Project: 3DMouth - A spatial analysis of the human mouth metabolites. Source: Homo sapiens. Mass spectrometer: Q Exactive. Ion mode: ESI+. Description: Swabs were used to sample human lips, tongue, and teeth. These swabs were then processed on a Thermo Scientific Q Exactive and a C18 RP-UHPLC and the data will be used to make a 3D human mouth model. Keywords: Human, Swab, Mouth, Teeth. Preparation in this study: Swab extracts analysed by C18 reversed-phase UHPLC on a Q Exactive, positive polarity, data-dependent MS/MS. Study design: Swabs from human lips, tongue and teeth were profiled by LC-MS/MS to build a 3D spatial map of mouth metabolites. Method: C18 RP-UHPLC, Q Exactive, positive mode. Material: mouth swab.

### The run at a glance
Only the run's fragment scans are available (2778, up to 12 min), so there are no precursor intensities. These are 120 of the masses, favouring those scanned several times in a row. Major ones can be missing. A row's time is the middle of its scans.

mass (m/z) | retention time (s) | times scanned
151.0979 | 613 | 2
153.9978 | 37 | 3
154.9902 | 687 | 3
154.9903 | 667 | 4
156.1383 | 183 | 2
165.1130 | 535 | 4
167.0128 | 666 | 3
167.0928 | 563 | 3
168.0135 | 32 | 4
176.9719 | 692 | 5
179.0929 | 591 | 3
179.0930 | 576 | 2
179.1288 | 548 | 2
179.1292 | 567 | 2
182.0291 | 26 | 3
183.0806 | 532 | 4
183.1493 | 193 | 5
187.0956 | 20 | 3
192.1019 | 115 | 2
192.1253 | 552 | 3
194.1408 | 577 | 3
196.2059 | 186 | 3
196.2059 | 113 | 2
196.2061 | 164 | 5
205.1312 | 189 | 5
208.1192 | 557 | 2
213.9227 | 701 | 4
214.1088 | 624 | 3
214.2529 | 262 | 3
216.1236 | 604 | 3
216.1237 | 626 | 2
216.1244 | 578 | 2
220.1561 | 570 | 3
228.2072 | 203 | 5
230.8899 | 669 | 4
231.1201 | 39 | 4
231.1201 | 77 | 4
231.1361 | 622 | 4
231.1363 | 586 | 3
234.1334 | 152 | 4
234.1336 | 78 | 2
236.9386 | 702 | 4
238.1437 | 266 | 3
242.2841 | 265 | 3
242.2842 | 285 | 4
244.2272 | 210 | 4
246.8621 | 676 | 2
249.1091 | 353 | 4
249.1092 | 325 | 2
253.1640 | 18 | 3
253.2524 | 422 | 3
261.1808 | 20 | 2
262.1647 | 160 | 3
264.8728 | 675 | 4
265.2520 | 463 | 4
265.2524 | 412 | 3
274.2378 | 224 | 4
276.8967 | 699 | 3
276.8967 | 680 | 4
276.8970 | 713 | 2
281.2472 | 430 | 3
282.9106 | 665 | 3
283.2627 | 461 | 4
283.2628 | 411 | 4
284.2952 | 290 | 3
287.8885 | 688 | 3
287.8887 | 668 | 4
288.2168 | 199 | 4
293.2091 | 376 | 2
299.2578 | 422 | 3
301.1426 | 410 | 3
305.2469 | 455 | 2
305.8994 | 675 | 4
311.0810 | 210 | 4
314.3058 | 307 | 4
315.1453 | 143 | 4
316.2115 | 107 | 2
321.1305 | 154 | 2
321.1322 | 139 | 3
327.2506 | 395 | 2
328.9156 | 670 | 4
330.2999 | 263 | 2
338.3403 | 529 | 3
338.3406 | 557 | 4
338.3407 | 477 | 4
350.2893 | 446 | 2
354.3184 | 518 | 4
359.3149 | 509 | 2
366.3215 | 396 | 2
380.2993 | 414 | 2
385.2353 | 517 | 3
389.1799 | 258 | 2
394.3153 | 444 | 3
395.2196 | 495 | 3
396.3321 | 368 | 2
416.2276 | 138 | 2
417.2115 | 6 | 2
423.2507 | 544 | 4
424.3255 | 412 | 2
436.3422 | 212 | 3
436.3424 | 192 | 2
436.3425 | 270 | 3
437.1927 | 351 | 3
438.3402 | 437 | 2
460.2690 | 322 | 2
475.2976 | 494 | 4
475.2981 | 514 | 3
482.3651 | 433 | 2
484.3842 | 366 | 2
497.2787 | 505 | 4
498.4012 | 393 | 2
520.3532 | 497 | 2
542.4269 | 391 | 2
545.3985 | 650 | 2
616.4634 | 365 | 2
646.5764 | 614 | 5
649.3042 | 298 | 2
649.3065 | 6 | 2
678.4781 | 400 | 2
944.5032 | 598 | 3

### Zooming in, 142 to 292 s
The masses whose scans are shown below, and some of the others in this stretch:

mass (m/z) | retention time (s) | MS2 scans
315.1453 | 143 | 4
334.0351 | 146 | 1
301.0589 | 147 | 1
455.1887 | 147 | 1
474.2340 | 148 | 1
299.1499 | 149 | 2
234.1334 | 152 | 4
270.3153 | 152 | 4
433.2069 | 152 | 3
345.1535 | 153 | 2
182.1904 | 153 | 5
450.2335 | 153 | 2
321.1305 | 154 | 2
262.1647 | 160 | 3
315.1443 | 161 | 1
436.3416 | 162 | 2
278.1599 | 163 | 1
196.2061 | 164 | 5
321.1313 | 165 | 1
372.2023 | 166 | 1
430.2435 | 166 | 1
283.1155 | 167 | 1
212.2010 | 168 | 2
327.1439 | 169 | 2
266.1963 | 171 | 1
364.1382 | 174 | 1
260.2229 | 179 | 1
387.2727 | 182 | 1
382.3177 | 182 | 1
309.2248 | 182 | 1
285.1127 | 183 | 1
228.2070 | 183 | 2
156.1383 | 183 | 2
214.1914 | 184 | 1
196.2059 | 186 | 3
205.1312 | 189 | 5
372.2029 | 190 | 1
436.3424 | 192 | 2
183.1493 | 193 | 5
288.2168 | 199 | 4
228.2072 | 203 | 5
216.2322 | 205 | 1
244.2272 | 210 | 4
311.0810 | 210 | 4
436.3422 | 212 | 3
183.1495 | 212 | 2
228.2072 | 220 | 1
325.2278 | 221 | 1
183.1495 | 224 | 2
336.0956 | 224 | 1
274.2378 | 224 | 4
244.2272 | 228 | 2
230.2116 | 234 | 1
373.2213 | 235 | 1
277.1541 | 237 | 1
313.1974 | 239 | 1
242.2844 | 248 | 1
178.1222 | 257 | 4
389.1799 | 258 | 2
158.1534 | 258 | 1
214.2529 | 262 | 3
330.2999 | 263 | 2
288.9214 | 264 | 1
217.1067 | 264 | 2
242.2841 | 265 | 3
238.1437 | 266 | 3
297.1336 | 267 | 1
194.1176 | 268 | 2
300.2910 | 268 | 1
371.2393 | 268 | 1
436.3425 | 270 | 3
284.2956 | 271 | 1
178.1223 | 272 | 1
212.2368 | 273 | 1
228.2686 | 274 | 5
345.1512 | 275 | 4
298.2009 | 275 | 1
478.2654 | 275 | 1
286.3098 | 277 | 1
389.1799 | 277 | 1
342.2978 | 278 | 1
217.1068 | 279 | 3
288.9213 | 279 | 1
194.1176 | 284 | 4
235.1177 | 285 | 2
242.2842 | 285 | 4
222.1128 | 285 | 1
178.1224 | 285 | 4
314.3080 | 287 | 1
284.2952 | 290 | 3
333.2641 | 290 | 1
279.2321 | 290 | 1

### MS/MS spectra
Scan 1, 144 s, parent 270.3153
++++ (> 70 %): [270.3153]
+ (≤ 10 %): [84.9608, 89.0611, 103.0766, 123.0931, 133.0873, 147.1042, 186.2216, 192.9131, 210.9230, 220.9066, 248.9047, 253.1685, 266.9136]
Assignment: Tentative composition C18H40N+. This scan alone may not settle the call.

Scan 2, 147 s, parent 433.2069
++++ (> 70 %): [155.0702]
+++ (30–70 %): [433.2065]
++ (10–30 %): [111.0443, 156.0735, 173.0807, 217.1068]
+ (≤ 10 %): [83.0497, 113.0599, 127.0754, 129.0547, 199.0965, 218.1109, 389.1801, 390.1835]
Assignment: [M+H]+ of C20H32O10; best candidate, uncertain: 1,4,7,14,17,20-hexaoxacyclohexacosane-8,13,21,26-tetrone, O=C1CCCCC(=O)OCCOCCOC(=O)CCCCC(=O)OCCOCCO1. Likely class: Carboxylic acids and derivatives.
Ranked candidates for C20H32O10 [M+H]+:
1,4,7,14,17,20-hexaoxacyclohexacosane-8,13,21,26-tetrone, O=C1CCCCC(=O)OCCOCCOC(=O)CCCCC(=O)OCCOCCO1, p=67%
something else, p=33%
Peaks:
m/z 83.0497 C5H7O+
m/z 111.0443 C6H7O2+
m/z 127.0754 C7H11O2+
m/z 129.0547 C6H9O3+
m/z 155.0702 C8H11O3+
m/z 173.0807 C8H13O4+
m/z 217.1068 C10H17O5+
m/z 389.1801 C18H29O9+ (loss of C2H4O)
m/z 433.2065 C20H33O10+ precursor

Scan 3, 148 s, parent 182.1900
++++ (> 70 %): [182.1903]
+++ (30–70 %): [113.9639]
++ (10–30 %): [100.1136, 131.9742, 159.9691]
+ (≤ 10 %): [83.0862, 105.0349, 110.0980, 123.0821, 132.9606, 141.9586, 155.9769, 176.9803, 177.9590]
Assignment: Ion formula C12H24N+; adduct and structure open.

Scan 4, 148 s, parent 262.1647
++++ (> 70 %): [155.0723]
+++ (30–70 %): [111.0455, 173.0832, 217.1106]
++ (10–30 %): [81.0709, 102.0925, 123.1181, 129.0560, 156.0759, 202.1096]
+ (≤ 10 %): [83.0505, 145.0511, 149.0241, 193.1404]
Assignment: Tentative composition C12H24NO5+.
Peaks:
m/z 81.0709 C6H9+
m/z 83.0505 C5H7O+
m/z 111.0455 C6H7O2+
m/z 123.1181 C9H15+
m/z 129.0560 C6H9O3+
m/z 145.0511 C6H9O4+
m/z 173.0832 C8H13O4+ (loss of C4H11NO)
m/z 202.1096 C9H16NO4+ (loss of C3H8O)
m/z 217.1106 C10H17O5+ (loss of C2H7N)

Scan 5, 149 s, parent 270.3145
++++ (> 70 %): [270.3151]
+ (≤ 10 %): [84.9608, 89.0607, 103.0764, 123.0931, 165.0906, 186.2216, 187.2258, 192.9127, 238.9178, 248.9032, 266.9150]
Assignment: Tentative composition C18H40N+. This scan alone may not settle the call.

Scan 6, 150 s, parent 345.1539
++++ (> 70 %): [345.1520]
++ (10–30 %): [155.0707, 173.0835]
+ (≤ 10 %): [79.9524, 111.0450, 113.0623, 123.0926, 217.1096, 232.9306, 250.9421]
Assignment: Tentative composition C16H25O8+.
Peaks:
m/z 111.0450 C6H7O2+
m/z 155.0707 C8H11O3+
m/z 173.0835 C8H13O4+
m/z 217.1096 C10H17O5+
m/z 345.1520 C16H25O8+ precursor

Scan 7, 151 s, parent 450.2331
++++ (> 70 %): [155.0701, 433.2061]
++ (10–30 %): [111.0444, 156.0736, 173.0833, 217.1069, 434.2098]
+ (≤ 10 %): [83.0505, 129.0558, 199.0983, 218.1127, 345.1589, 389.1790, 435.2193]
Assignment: Likely 1,4,7,14,17,20-hexaoxacyclohexacosane-8,13,21,26-tetrone, O=C1CCCCC(=O)OCCOCCOC(=O)CCCCC(=O)OCCOCCO1 (C20H32O10, [M+NH4]+). Likely class: Carboxylic acids and derivatives.
Ranked candidates for C20H32O10 [M+NH4]+:
1,4,7,14,17,20-hexaoxacyclohexacosane-8,13,21,26-tetrone, O=C1CCCCC(=O)OCCOCCOC(=O)CCCCC(=O)OCCOCCO1, p=74%
something else, p=26%
Peaks:
m/z 83.0505 C5H7O+
m/z 111.0444 C6H7O2+
m/z 155.0701 C8H11O3+
m/z 173.0833 C8H13O4+
m/z 217.1069 C10H17O5+
m/z 389.1790 C18H29O9+ (loss of C2H7NO)
m/z 433.2061 C20H33O10+ (loss of NH3)

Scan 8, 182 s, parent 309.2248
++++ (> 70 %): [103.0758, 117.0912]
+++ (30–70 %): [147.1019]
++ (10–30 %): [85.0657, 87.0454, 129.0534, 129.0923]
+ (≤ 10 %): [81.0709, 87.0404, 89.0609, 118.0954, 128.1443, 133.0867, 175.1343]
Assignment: Tentative formulas, best first: C15H33O6+, score 0.16. Small ions: 128.1443 C8H18N+, 89.0609 C4H9O2+, 87.0454 C4H7O2+, 81.0709 C6H9+.

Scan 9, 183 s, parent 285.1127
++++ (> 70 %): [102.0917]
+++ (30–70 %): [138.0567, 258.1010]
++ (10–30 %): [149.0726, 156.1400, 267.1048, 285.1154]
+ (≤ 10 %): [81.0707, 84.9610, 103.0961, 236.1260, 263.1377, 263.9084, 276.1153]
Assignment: Neutral losses: H2O to 267.1048, HCN to 258.1010.

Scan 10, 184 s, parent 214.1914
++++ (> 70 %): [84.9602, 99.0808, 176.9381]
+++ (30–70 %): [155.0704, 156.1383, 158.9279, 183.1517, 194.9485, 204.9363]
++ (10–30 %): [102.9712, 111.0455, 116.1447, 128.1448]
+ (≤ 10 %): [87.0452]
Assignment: Small ions: 128.1448 C8H18N+, 116.1447 C7H18N+.

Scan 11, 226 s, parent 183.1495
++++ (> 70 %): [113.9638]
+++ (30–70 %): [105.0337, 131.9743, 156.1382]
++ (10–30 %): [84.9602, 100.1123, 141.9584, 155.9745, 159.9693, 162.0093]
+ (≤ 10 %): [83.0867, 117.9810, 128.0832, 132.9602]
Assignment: Tentative composition C10H19N2O+. The call may need more than this one scan. Much of the strong signal is not assigned to this ion.

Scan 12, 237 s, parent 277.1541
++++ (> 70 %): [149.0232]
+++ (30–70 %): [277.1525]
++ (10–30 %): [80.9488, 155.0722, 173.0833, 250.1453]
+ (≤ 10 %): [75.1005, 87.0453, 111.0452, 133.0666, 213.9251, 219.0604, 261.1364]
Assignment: Tentative formulas, best first: C15H21N2O3+, score 0.76. The first would be C15H20N2O3 as [M+H]+. Under C15H21N2O3+: assigned product ions: 250.1453 C14H20NO3+, 155.0722 C8H11O3+, 149.0232 C8H5O3+, 133.0666 C9H9O+, 111.0452 C6H7O2+, 87.0453 C4H7O2+. Neutral losses: HCN to 250.1453.

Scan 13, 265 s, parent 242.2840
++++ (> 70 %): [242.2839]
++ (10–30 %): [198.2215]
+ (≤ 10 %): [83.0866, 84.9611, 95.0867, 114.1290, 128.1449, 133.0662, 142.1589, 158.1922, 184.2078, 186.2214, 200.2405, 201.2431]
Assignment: Ion formula C16H36N+; adduct and structure open. Likely class: Organonitrogen compounds.
Peaks:
m/z 83.0866 C6H11+
m/z 114.1290 C7H16N+
m/z 128.1449 C8H18N+
m/z 142.1589 C9H20N+
m/z 158.1922 C10H24N+ (loss of C6H12)
m/z 184.2078 C12H26N+ (loss of C4H10)
m/z 186.2214 C12H28N+ (loss of C4H8)
m/z 198.2215 C13H28N+ (loss of C3H8)
m/z 200.2405 C13H30N+ (loss of C3H6)
m/z 242.2839 C16H36N+ precursor

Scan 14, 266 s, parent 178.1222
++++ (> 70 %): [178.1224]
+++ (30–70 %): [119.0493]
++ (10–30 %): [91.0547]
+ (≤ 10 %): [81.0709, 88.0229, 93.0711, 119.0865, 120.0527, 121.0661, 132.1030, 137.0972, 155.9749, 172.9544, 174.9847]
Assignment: Ion formula C11H16NO+; adduct and structure open.
Peaks:
m/z 91.0547 C7H7+ (loss of C4H9NO)
m/z 119.0493 C8H7O+ (loss of C3H9N)
m/z 178.1224 C11H16NO+ precursor

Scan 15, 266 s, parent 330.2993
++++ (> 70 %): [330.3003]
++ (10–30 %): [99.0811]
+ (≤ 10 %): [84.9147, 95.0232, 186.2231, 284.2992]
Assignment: Ion formula C19H40NO3+; adduct and structure open.
Peaks:
m/z 99.0811 C6H11O+
m/z 186.2231 C12H28N+
m/z 284.2992 C18H38NO+ (loss of CH2O2)
m/z 330.3003 C19H40NO3+ precursor

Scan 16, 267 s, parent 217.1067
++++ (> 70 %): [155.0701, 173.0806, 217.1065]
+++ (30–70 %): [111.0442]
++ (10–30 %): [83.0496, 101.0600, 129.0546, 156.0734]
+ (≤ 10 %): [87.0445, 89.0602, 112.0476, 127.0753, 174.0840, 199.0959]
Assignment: Ion formula C10H17O5+; adduct and structure open.
Peaks:
m/z 83.0496 C5H7O+
m/z 89.0602 C4H9O2+
m/z 101.0600 C5H9O2+
m/z 111.0442 C6H7O2+
m/z 127.0753 C7H11O2+ (loss of C3H6O3)
m/z 129.0546 C6H9O3+ (loss of C4H8O2)
m/z 155.0701 C8H11O3+ (loss of C2H6O2)
m/z 173.0806 C8H13O4+ (loss of C2H4O)
m/z 199.0959 C10H15O4+ (loss of H2O)
m/z 217.1065 C10H17O5+ precursor

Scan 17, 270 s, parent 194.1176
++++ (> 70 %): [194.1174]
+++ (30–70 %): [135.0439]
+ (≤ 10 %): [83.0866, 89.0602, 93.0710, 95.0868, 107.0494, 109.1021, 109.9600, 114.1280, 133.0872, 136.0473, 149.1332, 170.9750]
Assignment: Ion formula C11H16NO2+; adduct and structure open.
Peaks:
m/z 107.0494 C7H7O+ (loss of C4H9NO)
m/z 135.0439 C8H7O2+ (loss of C3H9N)
m/z 194.1174 C11H16NO2+ precursor

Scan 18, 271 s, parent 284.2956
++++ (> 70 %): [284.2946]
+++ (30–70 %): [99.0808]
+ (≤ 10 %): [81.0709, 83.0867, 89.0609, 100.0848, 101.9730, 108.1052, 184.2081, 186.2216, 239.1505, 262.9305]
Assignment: Likely formula C18H37NO ([M+H]+, ion C18H38NO+).
Peaks:
m/z 83.0867 C6H11+
m/z 99.0808 C6H11O+
m/z 186.2216 C12H28N+ (loss of C6H10O)
m/z 284.2946 C18H38NO+ precursor

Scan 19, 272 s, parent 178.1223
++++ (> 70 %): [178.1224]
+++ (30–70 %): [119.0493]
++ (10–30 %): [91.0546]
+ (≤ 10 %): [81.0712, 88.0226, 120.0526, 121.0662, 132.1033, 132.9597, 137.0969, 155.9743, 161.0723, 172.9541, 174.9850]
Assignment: Ion formula C11H16NO+; adduct and structure open.
Peaks:
m/z 91.0546 C7H7+ (loss of C4H9NO)
m/z 119.0493 C8H7O+ (loss of C3H9N)
m/z 178.1224 C11H16NO+ precursor

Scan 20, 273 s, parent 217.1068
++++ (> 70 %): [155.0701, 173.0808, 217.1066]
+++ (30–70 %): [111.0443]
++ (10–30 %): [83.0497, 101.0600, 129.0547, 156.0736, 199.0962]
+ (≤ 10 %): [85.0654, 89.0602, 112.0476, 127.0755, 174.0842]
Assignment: Ion formula C10H17O5+; adduct and structure open.
Peaks:
m/z 83.0497 C5H7O+
m/z 85.0654 C5H9O+
m/z 89.0602 C4H9O2+
m/z 101.0600 C5H9O2+
m/z 111.0443 C6H7O2+
m/z 127.0755 C7H11O2+ (loss of C3H6O3)
m/z 129.0547 C6H9O3+ (loss of C4H8O2)
m/z 155.0701 C8H11O3+ (loss of C2H6O2)
m/z 173.0808 C8H13O4+ (loss of C2H4O)
m/z 199.0962 C10H15O4+ (loss of H2O)
m/z 217.1066 C10H17O5+ precursor

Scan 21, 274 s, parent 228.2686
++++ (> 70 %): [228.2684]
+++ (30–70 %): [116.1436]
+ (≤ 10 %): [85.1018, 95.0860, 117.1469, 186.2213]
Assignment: Ion formula C15H34N+; adduct and structure open. Likely class: Organonitrogen compounds.
Peaks:
m/z 116.1436 C7H18N+
m/z 228.2684 C15H34N+ precursor

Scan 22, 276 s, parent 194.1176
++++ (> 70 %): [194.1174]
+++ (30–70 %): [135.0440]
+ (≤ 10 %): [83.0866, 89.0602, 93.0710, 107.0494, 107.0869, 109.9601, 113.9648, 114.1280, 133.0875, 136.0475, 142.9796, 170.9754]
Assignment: Ion formula C11H16NO2+; adduct and structure open.
Peaks:
m/z 107.0494 C7H7O+ (loss of C4H9NO)
m/z 135.0440 C8H7O2+ (loss of C3H9N)
m/z 194.1174 C11H16NO2+ precursor

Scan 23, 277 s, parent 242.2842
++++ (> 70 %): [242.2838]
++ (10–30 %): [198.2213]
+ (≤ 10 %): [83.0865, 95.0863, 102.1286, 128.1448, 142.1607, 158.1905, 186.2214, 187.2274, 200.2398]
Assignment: Ion formula C16H36N+; adduct and structure open. Likely class: Organonitrogen compounds.
Peaks:
m/z 83.0865 C6H11+
m/z 102.1286 C6H16N+
m/z 128.1448 C8H18N+
m/z 142.1607 C9H20N+
m/z 158.1905 C10H24N+ (loss of C6H12)
m/z 186.2214 C12H28N+ (loss of C4H8)
m/z 198.2213 C13H28N+ (loss of C3H8)
m/z 200.2398 C13H30N+ (loss of C3H6)
m/z 242.2838 C16H36N+ precursor

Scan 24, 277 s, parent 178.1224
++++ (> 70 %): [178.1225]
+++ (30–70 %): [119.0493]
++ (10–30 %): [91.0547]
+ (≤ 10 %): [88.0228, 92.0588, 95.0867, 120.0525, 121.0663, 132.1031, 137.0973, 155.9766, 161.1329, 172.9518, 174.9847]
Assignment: Ion formula C11H16NO+; adduct and structure open.
Peaks:
m/z 91.0547 C7H7+ (loss of C4H9NO)
m/z 119.0493 C8H7O+ (loss of C3H9N)
m/z 121.0663 C8H9O+ (loss of C3H7N)
m/z 178.1225 C11H16NO+ precursor

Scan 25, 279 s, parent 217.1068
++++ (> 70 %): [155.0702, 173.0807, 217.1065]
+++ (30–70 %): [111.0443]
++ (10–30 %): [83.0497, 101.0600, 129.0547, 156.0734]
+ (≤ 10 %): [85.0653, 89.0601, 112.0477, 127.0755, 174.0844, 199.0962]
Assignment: Ion formula C10H17O5+; adduct and structure open.
Peaks:
m/z 83.0497 C5H7O+
m/z 85.0653 C5H9O+
m/z 89.0601 C4H9O2+
m/z 101.0600 C5H9O2+
m/z 111.0443 C6H7O2+
m/z 127.0755 C7H11O2+ (loss of C3H6O3)
m/z 129.0547 C6H9O3+ (loss of C4H8O2)
m/z 155.0702 C8H11O3+ (loss of C2H6O2)
m/z 173.0807 C8H13O4+ (loss of C2H4O)
m/z 199.0962 C10H15O4+ (loss of H2O)
m/z 217.1065 C10H17O5+ precursor

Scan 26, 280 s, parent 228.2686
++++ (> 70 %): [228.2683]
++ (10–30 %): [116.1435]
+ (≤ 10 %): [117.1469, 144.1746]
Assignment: Ion formula C15H34N+; adduct and structure open. Likely class: Organonitrogen compounds.
Peaks:
m/z 116.1435 C7H18N+
m/z 228.2683 C15H34N+ precursor

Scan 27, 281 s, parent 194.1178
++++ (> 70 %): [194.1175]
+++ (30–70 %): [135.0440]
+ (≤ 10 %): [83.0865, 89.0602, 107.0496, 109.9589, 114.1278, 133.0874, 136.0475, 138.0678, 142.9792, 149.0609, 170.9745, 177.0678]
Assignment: Ion formula C11H16NO2+; adduct and structure open.
Peaks:
m/z 107.0496 C7H7O+ (loss of C4H9NO)
m/z 135.0440 C8H7O2+ (loss of C3H9N)
m/z 194.1175 C11H16NO2+ precursor

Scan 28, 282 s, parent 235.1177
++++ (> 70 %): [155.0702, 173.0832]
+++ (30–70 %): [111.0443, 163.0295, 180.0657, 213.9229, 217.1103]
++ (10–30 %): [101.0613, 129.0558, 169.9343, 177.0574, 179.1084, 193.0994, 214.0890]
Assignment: Likely formula C10H18O6 ([M+H]+, ion C10H19O6+).
Ranked candidates for C10H18O6 [M+H]+:
bis(2-hydroxyethyl) hexanedioate, O=C(CCCCC(=O)OCCO)OCCO, p=21%
6-[2-(2-hydroxyethoxy)ethoxy]-6-oxohexanoic acid, O=C(O)CCCCC(=O)OCCOCCO, p=5%
something else, p=74%
Peaks:
m/z 101.0613 C5H9O2+
m/z 111.0443 C6H7O2+
m/z 129.0558 C6H9O3+
m/z 155.0702 C8H11O3+
m/z 173.0832 C8H13O4+ (loss of C2H6O2)
m/z 217.1103 C10H17O5+ (loss of H2O)

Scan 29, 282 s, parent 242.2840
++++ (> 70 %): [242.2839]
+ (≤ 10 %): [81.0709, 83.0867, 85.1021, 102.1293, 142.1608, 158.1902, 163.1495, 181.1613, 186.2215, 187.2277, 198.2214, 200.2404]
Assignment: Ion formula C16H36N+; adduct and structure open. Likely class: Organonitrogen compounds.
Peaks:
m/z 83.0867 C6H11+
m/z 85.1021 C6H13+
m/z 102.1293 C6H16N+
m/z 142.1608 C9H20N+
m/z 158.1902 C10H24N+ (loss of C6H12)
m/z 186.2215 C12H28N+ (loss of C4H8)
m/z 198.2214 C13H28N+ (loss of C3H8)
m/z 200.2404 C13H30N+ (loss of C3H6)
m/z 242.2839 C16H36N+ precursor

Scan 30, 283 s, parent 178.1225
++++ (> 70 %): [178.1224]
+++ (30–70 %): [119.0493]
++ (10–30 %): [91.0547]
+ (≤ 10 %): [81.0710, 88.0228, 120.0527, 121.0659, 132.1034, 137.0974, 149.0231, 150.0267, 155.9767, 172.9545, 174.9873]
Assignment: Ion formula C11H16NO+; adduct and structure open. May be an in-source fragment.
Peaks:
m/z 91.0547 C7H7+ (loss of C4H9NO)
m/z 119.0493 C8H7O+ (loss of C3H9N)
m/z 121.0659 C8H9O+ (loss of C3H7N)
m/z 178.1224 C11H16NO+ precursor

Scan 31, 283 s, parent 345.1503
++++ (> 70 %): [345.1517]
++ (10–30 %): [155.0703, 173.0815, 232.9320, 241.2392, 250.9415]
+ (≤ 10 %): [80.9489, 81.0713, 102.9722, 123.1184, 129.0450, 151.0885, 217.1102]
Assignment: Ion formula C14H26NaO8+; adduct and structure open. Another ion of the same compound would help confirm this.
Peaks:
m/z 81.0713 C6H9+
m/z 123.1184 C9H15+
m/z 173.0815 C8H13O4+
m/z 217.1102 C10H17O5+
m/z 345.1517 C14H26NaO8+ precursor

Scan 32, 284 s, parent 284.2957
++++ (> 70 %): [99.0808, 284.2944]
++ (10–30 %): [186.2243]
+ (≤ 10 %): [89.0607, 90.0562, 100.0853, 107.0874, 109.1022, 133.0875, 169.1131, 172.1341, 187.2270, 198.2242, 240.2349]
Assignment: Likely formula C18H37NO ([M+H]+, ion C18H38NO+).
Peaks:
m/z 99.0808 C6H11O+
m/z 186.2243 C12H28N+ (loss of C6H10O)
m/z 198.2242 C13H28N+ (loss of C5H10O)
m/z 284.2944 C18H38NO+ precursor

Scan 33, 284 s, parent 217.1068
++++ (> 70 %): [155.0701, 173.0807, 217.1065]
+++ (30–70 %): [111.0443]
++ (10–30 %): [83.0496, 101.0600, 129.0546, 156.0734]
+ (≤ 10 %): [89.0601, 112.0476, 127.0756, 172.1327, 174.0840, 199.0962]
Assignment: Ion formula C10H17O5+; adduct and structure open.
Peaks:
m/z 83.0496 C5H7O+
m/z 89.0601 C4H9O2+
m/z 101.0600 C5H9O2+
m/z 111.0443 C6H7O2+
m/z 127.0756 C7H11O2+ (loss of C3H6O3)
m/z 129.0546 C6H9O3+ (loss of C4H8O2)
m/z 155.0701 C8H11O3+ (loss of C2H6O2)
m/z 173.0807 C8H13O4+ (loss of C2H4O)
m/z 199.0962 C10H15O4+ (loss of H2O)
m/z 217.1065 C10H17O5+ precursor

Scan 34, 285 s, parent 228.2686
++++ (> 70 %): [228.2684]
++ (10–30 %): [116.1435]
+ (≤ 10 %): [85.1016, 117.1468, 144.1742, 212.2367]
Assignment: Ion formula C15H34N+; adduct and structure open. Likely class: Organonitrogen compounds.
Peaks:
m/z 116.1435 C7H18N+
m/z 228.2684 C15H34N+ precursor

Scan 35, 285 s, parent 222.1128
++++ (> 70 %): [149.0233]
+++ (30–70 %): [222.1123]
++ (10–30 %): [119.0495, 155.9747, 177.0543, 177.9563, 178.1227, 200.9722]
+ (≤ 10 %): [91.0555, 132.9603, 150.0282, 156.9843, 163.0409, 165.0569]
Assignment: Ion formula C12H16NO3+; adduct and structure open.
Ranked candidates for C12H16NO3 [M]+:
C[N+](C)(C)CC(=O)c1ccc(C(=O)O)cc1 (in silico), p=10%
[2-(1,3-benzodioxol-5-yl)-2-oxoethyl]-trimethylazanium, C[N+](C)(C)CC(=O)c1ccc2c(c1)OCO2, p=3%
something else, p=87%
Peaks:
m/z 91.0555 C7H7+
m/z 119.0495 C8H7O+
m/z 149.0233 C8H5O3+ (loss of C4H11N)
m/z 163.0409 C9H7O3+ (loss of C3H9N)
m/z 165.0569 C9H9O3+ (loss of C3H7N)
m/z 177.0543 C10H9O3+ (loss of C2H7N)
m/z 178.1227 C11H16NO+ (loss of CO2)
m/z 222.1123 C12H16NO3+ precursor

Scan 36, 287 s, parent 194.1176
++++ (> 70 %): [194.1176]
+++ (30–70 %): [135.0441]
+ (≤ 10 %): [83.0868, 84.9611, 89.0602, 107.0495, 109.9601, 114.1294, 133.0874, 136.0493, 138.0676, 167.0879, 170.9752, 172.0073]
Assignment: Ion formula C11H16NO2+; adduct and structure open.
Peaks:
m/z 107.0495 C7H7O+ (loss of C4H9NO)
m/z 135.0441 C8H7O2+ (loss of C3H9N)
m/z 194.1176 C11H16NO2+ precursor

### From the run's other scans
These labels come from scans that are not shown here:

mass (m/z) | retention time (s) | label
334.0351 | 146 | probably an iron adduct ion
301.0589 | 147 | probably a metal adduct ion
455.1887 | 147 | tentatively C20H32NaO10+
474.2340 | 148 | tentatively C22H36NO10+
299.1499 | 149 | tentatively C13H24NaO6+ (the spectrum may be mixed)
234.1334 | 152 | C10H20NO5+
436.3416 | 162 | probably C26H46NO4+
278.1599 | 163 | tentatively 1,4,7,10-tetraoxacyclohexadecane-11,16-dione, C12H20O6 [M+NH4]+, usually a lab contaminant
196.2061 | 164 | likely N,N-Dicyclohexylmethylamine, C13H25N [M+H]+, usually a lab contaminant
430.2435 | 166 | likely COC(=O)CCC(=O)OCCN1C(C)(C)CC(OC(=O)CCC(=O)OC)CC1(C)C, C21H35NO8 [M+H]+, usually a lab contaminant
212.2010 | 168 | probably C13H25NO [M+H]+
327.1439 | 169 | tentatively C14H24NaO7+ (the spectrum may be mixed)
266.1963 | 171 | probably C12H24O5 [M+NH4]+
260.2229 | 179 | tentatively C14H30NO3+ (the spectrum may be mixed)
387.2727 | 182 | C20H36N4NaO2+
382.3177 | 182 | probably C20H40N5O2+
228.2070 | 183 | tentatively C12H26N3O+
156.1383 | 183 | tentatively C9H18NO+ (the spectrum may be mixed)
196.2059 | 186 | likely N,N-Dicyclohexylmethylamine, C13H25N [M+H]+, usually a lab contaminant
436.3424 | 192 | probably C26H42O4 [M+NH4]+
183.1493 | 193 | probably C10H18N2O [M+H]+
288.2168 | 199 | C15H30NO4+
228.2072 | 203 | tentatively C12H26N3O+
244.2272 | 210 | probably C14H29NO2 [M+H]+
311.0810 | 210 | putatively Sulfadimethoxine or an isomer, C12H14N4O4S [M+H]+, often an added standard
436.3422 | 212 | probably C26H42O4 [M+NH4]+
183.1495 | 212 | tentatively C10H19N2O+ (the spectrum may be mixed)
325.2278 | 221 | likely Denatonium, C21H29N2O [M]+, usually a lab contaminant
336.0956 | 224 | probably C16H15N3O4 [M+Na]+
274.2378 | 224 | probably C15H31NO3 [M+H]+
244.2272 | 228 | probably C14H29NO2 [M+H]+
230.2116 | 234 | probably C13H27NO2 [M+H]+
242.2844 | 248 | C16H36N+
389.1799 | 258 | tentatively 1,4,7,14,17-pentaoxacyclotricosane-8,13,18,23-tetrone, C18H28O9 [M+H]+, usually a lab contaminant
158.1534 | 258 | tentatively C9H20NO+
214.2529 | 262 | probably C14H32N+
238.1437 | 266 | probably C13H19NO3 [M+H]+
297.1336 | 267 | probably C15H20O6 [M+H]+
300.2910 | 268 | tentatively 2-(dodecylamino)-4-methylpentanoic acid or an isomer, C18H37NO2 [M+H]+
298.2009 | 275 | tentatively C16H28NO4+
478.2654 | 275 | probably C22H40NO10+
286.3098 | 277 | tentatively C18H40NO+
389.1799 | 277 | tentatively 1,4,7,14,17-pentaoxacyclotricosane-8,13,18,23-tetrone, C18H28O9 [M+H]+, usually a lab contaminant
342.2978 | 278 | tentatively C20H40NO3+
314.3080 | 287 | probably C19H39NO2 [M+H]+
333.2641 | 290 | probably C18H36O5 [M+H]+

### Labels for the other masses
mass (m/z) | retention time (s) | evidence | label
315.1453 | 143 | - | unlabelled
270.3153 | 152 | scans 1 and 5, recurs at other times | tentatively C18H40N+ (perhaps background, or a peak's tail)
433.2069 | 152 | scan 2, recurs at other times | tentatively 1,4,7,14,17,20-hexaoxacyclohexacosane-8,13,21,26-tetrone, C20H32O10 [M+H]+, usually a lab contaminant (perhaps background, or a peak's tail)
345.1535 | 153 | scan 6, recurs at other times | tentatively C16H25O8+ (perhaps background, or a peak's tail)
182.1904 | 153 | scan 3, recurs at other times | probably C12H24N+ (perhaps background, or a peak's tail)
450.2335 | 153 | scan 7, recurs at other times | likely 1,4,7,14,17,20-hexaoxacyclohexacosane-8,13,21,26-tetrone, C20H32O10 [M+NH4]+, usually a lab contaminant (perhaps background, or a peak's tail)
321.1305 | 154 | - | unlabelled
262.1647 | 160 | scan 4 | tentatively C12H24NO5+
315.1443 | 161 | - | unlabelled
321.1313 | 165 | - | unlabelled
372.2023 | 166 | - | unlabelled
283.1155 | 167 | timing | probably [M+Na]+ of the molecule that gives 278.1599 (tentatively 1,4,7,10-tetraoxacyclohexadecane-11,16-dione), usually a lab contaminant
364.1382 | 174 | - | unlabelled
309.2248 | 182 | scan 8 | unlabelled
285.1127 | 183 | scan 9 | unlabelled
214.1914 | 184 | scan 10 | unlabelled
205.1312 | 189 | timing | probably [M+Na]+ of the molecule that gives 183.1493 (C10H18N2O)
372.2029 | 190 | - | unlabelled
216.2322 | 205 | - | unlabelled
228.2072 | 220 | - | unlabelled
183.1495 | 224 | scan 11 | tentatively C10H19N2O+ (the spectrum may be mixed)
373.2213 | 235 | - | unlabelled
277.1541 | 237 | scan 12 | unlabelled
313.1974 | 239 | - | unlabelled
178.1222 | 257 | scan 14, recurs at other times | C11H16NO+ (perhaps background, or a peak's tail)
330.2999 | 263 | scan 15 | C19H40NO3+
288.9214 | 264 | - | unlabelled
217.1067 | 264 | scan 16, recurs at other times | C10H17O5+ (perhaps background, or a peak's tail)
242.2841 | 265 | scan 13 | C16H36N+
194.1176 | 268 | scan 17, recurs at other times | C11H16NO2+ (perhaps background, or a peak's tail)
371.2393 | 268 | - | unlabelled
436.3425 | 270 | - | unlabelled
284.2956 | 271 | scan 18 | probably C18H37NO [M+H]+
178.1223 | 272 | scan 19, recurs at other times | C11H16NO+ (perhaps background, or a peak's tail)
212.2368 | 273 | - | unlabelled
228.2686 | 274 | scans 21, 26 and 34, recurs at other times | C15H34N+ (perhaps background, or a peak's tail)
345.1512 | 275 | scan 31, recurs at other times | probably C14H26NaO8+ (perhaps background, or a peak's tail)
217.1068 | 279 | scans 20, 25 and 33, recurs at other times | C10H17O5+ (perhaps background, or a peak's tail)
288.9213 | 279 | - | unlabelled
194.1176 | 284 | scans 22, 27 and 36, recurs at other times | C11H16NO2+ (perhaps background, or a peak's tail)
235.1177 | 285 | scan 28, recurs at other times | probably C10H18O6 [M+H]+ (perhaps background, or a peak's tail)
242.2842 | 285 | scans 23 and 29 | C16H36N+
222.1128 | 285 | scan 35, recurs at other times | C12H16NO3+ (perhaps background, or a peak's tail)
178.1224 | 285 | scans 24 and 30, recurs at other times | C11H16NO+ (perhaps background, or a peak's tail)
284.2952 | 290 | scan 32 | probably C18H37NO [M+H]+
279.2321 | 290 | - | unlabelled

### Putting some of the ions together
- At 163 s, 2 masses probably come from one molecule, tentatively 1,4,7,10-tetraoxacyclohexadecane-11,16-dione (C12H20O6), usually a lab contaminant: 278.1599 [M+NH4]+ and 283.1155 [M+Na]+.
- At 193 s, 2 masses probably come from one molecule, C10H18N2O: 183.1493 [M+H]+ and 205.1312 [M+Na]+.